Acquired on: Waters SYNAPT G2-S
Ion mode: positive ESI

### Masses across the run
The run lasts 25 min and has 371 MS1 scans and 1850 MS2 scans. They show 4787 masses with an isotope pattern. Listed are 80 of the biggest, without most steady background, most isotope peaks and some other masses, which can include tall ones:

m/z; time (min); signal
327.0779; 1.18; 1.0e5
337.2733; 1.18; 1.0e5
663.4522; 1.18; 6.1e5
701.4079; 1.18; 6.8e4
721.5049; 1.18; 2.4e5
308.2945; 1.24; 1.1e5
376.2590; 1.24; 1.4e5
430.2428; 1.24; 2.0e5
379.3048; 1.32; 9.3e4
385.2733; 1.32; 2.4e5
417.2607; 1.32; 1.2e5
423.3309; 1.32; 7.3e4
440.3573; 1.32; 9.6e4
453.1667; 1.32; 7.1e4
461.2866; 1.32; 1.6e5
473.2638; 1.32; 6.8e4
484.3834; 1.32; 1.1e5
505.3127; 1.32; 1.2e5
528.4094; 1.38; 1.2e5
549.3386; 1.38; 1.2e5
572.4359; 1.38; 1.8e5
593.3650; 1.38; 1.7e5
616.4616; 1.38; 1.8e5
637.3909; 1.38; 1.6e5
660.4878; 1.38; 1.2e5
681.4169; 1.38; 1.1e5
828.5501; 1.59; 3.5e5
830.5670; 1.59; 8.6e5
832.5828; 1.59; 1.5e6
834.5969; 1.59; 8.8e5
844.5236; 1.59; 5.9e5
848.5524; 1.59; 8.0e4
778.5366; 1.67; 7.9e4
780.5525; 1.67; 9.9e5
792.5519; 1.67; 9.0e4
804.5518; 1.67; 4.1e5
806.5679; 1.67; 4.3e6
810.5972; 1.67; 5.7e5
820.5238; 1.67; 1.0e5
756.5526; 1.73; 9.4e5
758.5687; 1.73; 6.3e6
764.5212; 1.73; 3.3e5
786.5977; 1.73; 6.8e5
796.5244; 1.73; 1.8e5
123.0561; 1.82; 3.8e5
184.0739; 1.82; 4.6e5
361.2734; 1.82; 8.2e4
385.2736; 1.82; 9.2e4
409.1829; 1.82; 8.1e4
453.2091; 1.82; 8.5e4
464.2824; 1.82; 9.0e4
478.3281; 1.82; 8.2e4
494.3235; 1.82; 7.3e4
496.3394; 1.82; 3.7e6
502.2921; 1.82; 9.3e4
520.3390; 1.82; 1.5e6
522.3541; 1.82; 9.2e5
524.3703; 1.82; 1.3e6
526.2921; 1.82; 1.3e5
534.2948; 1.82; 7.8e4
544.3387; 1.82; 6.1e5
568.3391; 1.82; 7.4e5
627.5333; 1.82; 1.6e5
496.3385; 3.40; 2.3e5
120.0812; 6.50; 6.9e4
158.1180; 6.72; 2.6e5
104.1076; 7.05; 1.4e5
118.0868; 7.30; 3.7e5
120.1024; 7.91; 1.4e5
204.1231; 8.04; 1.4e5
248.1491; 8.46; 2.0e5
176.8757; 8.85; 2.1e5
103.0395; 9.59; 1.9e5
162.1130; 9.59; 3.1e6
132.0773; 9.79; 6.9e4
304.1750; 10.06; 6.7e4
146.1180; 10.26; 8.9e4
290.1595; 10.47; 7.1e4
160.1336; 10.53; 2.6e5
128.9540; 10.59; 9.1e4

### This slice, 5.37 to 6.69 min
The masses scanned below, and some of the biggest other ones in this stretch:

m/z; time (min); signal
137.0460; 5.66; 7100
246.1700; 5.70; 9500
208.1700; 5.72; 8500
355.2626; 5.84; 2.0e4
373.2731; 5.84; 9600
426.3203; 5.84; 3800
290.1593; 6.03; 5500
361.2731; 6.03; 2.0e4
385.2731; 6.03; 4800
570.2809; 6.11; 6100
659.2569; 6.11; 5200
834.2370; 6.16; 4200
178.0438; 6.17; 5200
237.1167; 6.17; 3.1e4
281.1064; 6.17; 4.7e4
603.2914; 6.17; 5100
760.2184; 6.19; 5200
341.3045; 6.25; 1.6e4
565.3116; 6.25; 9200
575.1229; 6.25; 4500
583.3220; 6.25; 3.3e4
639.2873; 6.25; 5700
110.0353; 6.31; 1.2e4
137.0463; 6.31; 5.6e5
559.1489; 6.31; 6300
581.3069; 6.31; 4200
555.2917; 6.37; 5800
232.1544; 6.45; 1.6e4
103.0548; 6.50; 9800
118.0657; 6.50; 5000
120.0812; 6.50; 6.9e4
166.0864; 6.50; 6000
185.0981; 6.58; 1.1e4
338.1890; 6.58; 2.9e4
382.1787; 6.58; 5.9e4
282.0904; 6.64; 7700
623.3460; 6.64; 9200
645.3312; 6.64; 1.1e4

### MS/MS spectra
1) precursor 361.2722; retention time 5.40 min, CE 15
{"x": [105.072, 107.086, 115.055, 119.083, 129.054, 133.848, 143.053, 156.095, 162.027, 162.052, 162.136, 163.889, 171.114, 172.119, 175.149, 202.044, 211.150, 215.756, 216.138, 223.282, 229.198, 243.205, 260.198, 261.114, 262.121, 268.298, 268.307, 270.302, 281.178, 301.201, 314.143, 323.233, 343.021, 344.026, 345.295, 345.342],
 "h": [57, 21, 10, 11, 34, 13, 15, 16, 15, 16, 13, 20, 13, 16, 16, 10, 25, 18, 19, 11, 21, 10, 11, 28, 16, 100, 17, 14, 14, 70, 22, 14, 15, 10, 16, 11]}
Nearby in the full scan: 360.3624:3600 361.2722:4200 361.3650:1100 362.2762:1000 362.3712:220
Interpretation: Best ion formula, uncertain: C23H37O3+. Much of the strong signal is not assigned to this ion.

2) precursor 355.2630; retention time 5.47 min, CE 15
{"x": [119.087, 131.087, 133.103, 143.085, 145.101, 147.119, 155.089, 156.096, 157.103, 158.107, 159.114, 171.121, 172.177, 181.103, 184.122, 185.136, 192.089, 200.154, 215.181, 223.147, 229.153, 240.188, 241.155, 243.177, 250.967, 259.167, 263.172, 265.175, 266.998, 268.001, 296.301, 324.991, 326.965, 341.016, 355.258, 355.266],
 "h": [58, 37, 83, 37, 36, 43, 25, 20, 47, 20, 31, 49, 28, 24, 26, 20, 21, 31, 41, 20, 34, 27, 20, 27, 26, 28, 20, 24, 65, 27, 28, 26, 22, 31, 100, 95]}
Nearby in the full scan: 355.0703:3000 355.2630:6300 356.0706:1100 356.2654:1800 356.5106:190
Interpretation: Best ion formula, uncertain: C24H35O2+. Much of the strong signal is not assigned to this ion.

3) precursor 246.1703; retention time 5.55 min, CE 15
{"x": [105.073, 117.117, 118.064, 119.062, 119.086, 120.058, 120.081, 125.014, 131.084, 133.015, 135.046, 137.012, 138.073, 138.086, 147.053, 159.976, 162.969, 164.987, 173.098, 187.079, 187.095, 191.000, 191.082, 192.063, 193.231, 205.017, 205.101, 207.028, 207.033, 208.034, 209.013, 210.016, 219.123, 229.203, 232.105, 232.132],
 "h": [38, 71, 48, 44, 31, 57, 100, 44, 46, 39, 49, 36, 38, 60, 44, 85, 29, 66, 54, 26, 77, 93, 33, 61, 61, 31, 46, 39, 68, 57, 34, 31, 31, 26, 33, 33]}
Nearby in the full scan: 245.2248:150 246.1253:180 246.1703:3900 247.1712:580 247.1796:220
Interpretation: Best ion formula, uncertain: C12H24NO4+. This scan alone may not settle the call. Much of the strong signal is not assigned to this ion.

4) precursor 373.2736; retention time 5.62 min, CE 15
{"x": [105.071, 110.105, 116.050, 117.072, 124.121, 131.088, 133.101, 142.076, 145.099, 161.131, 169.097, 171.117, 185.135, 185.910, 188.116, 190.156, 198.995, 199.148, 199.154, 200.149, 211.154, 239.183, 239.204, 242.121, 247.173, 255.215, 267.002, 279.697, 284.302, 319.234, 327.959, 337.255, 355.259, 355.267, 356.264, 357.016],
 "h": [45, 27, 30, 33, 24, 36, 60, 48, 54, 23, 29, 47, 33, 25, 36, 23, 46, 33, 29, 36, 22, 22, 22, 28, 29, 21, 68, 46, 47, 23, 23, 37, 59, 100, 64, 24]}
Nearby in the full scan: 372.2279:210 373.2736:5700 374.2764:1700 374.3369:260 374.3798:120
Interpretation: Best ion formula, uncertain: C24H37O3+. Much of the strong signal is not assigned to this ion.

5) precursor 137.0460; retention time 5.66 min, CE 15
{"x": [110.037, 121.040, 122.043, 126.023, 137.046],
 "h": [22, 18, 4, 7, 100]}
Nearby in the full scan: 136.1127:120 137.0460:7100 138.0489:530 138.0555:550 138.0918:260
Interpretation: Best ion formula, uncertain: C5H5N4O+.

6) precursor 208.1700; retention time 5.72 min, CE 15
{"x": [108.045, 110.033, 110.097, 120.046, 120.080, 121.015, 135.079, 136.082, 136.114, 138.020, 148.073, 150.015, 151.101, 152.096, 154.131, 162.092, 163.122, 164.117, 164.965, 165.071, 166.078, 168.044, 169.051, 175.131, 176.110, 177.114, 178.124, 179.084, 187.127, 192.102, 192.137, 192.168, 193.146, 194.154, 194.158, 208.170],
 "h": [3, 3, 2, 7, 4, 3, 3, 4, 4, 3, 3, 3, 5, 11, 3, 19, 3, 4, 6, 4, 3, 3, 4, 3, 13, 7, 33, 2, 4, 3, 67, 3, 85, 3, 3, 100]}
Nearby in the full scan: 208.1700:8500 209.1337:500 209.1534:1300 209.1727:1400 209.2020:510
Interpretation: Best ion formula, uncertain: C13H22NO+. This scan alone may not settle the call. Confidence 0.80.
Assigned peaks:
  120.080 C8H10N+ (loss of C5H12O)
  178.124 C11H16NO+ (loss of C2H6)
  193.146 C12H19NO+•
  208.170 C13H22NO+ (precursor)

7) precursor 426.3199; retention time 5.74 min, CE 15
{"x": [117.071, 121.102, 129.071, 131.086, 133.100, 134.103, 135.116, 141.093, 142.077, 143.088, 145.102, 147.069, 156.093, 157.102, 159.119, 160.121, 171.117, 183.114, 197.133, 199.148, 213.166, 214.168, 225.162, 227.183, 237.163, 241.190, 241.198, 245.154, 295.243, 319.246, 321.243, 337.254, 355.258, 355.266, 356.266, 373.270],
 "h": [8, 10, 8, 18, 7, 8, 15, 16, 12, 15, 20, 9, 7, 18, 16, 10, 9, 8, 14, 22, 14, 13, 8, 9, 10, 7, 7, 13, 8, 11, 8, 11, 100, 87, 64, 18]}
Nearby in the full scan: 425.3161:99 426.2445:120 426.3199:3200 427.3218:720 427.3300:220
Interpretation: The ion is C24H44NO5+. Much of the strong signal is not assigned to this ion.

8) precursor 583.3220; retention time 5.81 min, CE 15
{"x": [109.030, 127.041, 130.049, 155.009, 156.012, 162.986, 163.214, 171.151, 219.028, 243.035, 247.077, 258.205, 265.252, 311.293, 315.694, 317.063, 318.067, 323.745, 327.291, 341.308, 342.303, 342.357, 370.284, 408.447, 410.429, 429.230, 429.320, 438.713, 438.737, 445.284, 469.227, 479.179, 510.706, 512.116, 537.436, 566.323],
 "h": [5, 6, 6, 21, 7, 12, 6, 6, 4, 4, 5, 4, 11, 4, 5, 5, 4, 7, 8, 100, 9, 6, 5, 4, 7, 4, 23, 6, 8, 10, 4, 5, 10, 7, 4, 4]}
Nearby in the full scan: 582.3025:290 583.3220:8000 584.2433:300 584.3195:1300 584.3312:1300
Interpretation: A weak lead: LPI 18:0, C27H53O12P, [M+H-H2O]+. Confidence 0.67.
Assigned peaks:
  247.077 C17H11O2+
  265.252 C18H33O+
  317.063 C9H18O10P+
  327.291 C20H39O3+
  341.308 C21H41O3+
  429.320 C24H45O6+
  445.284 C23H41O8+

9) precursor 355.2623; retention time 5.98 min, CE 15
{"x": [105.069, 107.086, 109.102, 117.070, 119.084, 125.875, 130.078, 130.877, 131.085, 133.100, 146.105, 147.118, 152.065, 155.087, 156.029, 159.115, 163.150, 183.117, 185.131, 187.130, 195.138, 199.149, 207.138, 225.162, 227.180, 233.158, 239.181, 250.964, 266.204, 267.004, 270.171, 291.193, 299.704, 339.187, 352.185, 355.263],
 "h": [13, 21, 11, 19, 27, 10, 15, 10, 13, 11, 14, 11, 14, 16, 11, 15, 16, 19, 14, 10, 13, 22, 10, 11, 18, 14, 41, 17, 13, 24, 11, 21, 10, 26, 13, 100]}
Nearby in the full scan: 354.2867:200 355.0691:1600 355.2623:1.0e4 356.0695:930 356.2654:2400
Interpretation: Best ion formula, uncertain: C24H35O2+.

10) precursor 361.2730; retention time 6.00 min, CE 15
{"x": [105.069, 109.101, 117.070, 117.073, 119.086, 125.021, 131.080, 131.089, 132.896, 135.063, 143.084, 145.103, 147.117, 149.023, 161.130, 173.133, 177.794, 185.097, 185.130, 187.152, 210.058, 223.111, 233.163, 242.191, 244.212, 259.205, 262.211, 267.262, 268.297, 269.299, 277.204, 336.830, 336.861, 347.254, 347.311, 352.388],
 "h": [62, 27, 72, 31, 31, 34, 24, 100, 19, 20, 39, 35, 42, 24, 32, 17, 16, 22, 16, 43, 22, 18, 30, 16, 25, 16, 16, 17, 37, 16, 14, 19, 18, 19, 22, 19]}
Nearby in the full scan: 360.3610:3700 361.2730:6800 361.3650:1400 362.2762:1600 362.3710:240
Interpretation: Best ion formula, uncertain: C23H37O3+. Much of the strong signal is not assigned to this ion.

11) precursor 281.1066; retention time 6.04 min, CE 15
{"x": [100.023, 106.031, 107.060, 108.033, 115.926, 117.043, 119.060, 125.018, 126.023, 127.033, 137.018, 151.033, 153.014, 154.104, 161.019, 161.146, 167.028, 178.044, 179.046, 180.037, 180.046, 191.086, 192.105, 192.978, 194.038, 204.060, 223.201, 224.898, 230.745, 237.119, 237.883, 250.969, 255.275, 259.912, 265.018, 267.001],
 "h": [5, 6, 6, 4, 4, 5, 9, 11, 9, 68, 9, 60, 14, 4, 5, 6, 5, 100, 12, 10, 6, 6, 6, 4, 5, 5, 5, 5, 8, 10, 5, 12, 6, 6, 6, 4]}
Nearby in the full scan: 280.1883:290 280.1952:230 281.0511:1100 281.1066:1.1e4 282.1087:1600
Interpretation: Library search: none. Candidate ion formulas, none certain: C12H17N4O2S+, score 0.10.

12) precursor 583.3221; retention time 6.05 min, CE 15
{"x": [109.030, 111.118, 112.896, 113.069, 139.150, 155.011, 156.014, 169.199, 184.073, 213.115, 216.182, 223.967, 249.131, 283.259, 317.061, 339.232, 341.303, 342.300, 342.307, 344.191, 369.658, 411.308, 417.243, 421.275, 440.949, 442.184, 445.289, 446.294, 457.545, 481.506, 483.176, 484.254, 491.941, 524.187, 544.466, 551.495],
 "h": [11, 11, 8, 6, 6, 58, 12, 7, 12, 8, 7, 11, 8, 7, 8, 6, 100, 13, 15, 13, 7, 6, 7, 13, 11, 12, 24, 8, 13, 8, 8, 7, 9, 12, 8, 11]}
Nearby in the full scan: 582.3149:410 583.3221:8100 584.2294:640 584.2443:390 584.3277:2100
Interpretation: Best ion formula, uncertain: C27H52O11P+.

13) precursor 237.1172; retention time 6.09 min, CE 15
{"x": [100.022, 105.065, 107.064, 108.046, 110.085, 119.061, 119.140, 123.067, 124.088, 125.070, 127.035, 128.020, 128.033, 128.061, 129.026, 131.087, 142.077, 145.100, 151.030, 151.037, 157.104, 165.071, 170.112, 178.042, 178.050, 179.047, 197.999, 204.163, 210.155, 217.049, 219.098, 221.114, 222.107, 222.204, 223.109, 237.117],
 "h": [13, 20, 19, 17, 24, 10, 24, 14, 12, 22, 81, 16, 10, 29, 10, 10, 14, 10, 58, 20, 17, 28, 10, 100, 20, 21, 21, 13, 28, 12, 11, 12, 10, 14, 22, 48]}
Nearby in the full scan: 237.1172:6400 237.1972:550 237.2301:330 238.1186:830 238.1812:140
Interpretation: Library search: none. Formula: undetermined. Fragments with one fitting formula: 131.087 C10H11+, 105.065 C3H9N2O2+.

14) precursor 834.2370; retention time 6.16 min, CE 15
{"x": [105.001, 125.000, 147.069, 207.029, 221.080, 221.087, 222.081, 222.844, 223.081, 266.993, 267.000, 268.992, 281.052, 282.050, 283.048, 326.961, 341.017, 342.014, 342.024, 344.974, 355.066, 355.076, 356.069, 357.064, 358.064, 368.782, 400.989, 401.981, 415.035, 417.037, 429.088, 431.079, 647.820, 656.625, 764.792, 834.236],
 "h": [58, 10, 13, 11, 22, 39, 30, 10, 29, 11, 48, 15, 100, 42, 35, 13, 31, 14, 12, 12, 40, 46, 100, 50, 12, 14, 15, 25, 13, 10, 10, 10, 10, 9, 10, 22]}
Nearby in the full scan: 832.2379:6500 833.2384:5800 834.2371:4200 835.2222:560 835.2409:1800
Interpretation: Likely siloxane background ion. Confidence 0.95.

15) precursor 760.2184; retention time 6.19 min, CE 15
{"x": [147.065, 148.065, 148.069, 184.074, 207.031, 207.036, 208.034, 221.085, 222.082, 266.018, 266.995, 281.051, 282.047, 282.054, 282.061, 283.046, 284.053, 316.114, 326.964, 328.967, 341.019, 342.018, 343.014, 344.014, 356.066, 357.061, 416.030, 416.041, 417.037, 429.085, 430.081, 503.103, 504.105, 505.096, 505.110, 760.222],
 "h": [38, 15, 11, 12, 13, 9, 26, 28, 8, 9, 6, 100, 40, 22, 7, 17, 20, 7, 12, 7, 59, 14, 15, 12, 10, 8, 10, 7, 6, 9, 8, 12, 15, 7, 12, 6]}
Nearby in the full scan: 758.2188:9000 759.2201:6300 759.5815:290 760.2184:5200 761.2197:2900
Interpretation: Likely siloxane background ion. Confidence 0.95.

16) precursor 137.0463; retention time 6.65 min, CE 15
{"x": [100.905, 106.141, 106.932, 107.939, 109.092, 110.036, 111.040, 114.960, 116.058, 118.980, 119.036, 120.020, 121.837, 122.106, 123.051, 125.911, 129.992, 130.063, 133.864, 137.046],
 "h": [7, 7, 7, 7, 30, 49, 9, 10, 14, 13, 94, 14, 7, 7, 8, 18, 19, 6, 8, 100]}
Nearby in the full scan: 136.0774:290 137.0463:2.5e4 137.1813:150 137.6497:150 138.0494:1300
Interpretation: Ion C5H5N4O+, likely [M+H]+ of C5H4N4O; structure open.

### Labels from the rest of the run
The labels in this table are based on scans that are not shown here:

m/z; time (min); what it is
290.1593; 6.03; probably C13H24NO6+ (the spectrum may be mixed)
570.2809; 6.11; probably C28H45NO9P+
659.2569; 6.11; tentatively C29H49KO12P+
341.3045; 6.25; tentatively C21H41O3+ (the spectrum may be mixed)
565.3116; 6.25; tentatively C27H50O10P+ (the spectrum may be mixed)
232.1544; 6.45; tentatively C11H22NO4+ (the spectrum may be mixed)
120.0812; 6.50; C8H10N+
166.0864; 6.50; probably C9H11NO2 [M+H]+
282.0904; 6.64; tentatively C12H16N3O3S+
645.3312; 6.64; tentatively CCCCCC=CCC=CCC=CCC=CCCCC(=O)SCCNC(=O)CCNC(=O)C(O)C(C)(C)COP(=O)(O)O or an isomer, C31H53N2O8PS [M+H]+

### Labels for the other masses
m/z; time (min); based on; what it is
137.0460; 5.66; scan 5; tentatively C5H5N4O+
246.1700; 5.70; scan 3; tentatively C12H24NO4+ (the spectrum may be mixed)
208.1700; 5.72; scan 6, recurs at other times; tentatively C13H22NO+ (perhaps background, or a peak's tail)
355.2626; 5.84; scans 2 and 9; tentatively C24H35O2+ (the spectrum may be mixed)
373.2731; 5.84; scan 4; tentatively C24H37O3+ (the spectrum may be mixed)
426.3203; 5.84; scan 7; probably C24H44NO5+ (the spectrum may be mixed)
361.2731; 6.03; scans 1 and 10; tentatively C23H37O3+ (the spectrum may be mixed)
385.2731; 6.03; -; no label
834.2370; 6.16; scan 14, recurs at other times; probably a siloxane background ion (perhaps background, or a peak's tail)
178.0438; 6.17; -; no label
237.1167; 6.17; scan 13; no label
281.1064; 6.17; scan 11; no label
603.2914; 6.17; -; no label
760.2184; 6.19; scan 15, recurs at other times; probably a siloxane background ion (perhaps background, or a peak's tail)
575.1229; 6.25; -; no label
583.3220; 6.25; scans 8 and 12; tentatively LPI 18:0, C27H53O12P [M+H-H2O]+
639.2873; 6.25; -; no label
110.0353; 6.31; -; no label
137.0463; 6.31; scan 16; probably C5H4N4O [M+H]+
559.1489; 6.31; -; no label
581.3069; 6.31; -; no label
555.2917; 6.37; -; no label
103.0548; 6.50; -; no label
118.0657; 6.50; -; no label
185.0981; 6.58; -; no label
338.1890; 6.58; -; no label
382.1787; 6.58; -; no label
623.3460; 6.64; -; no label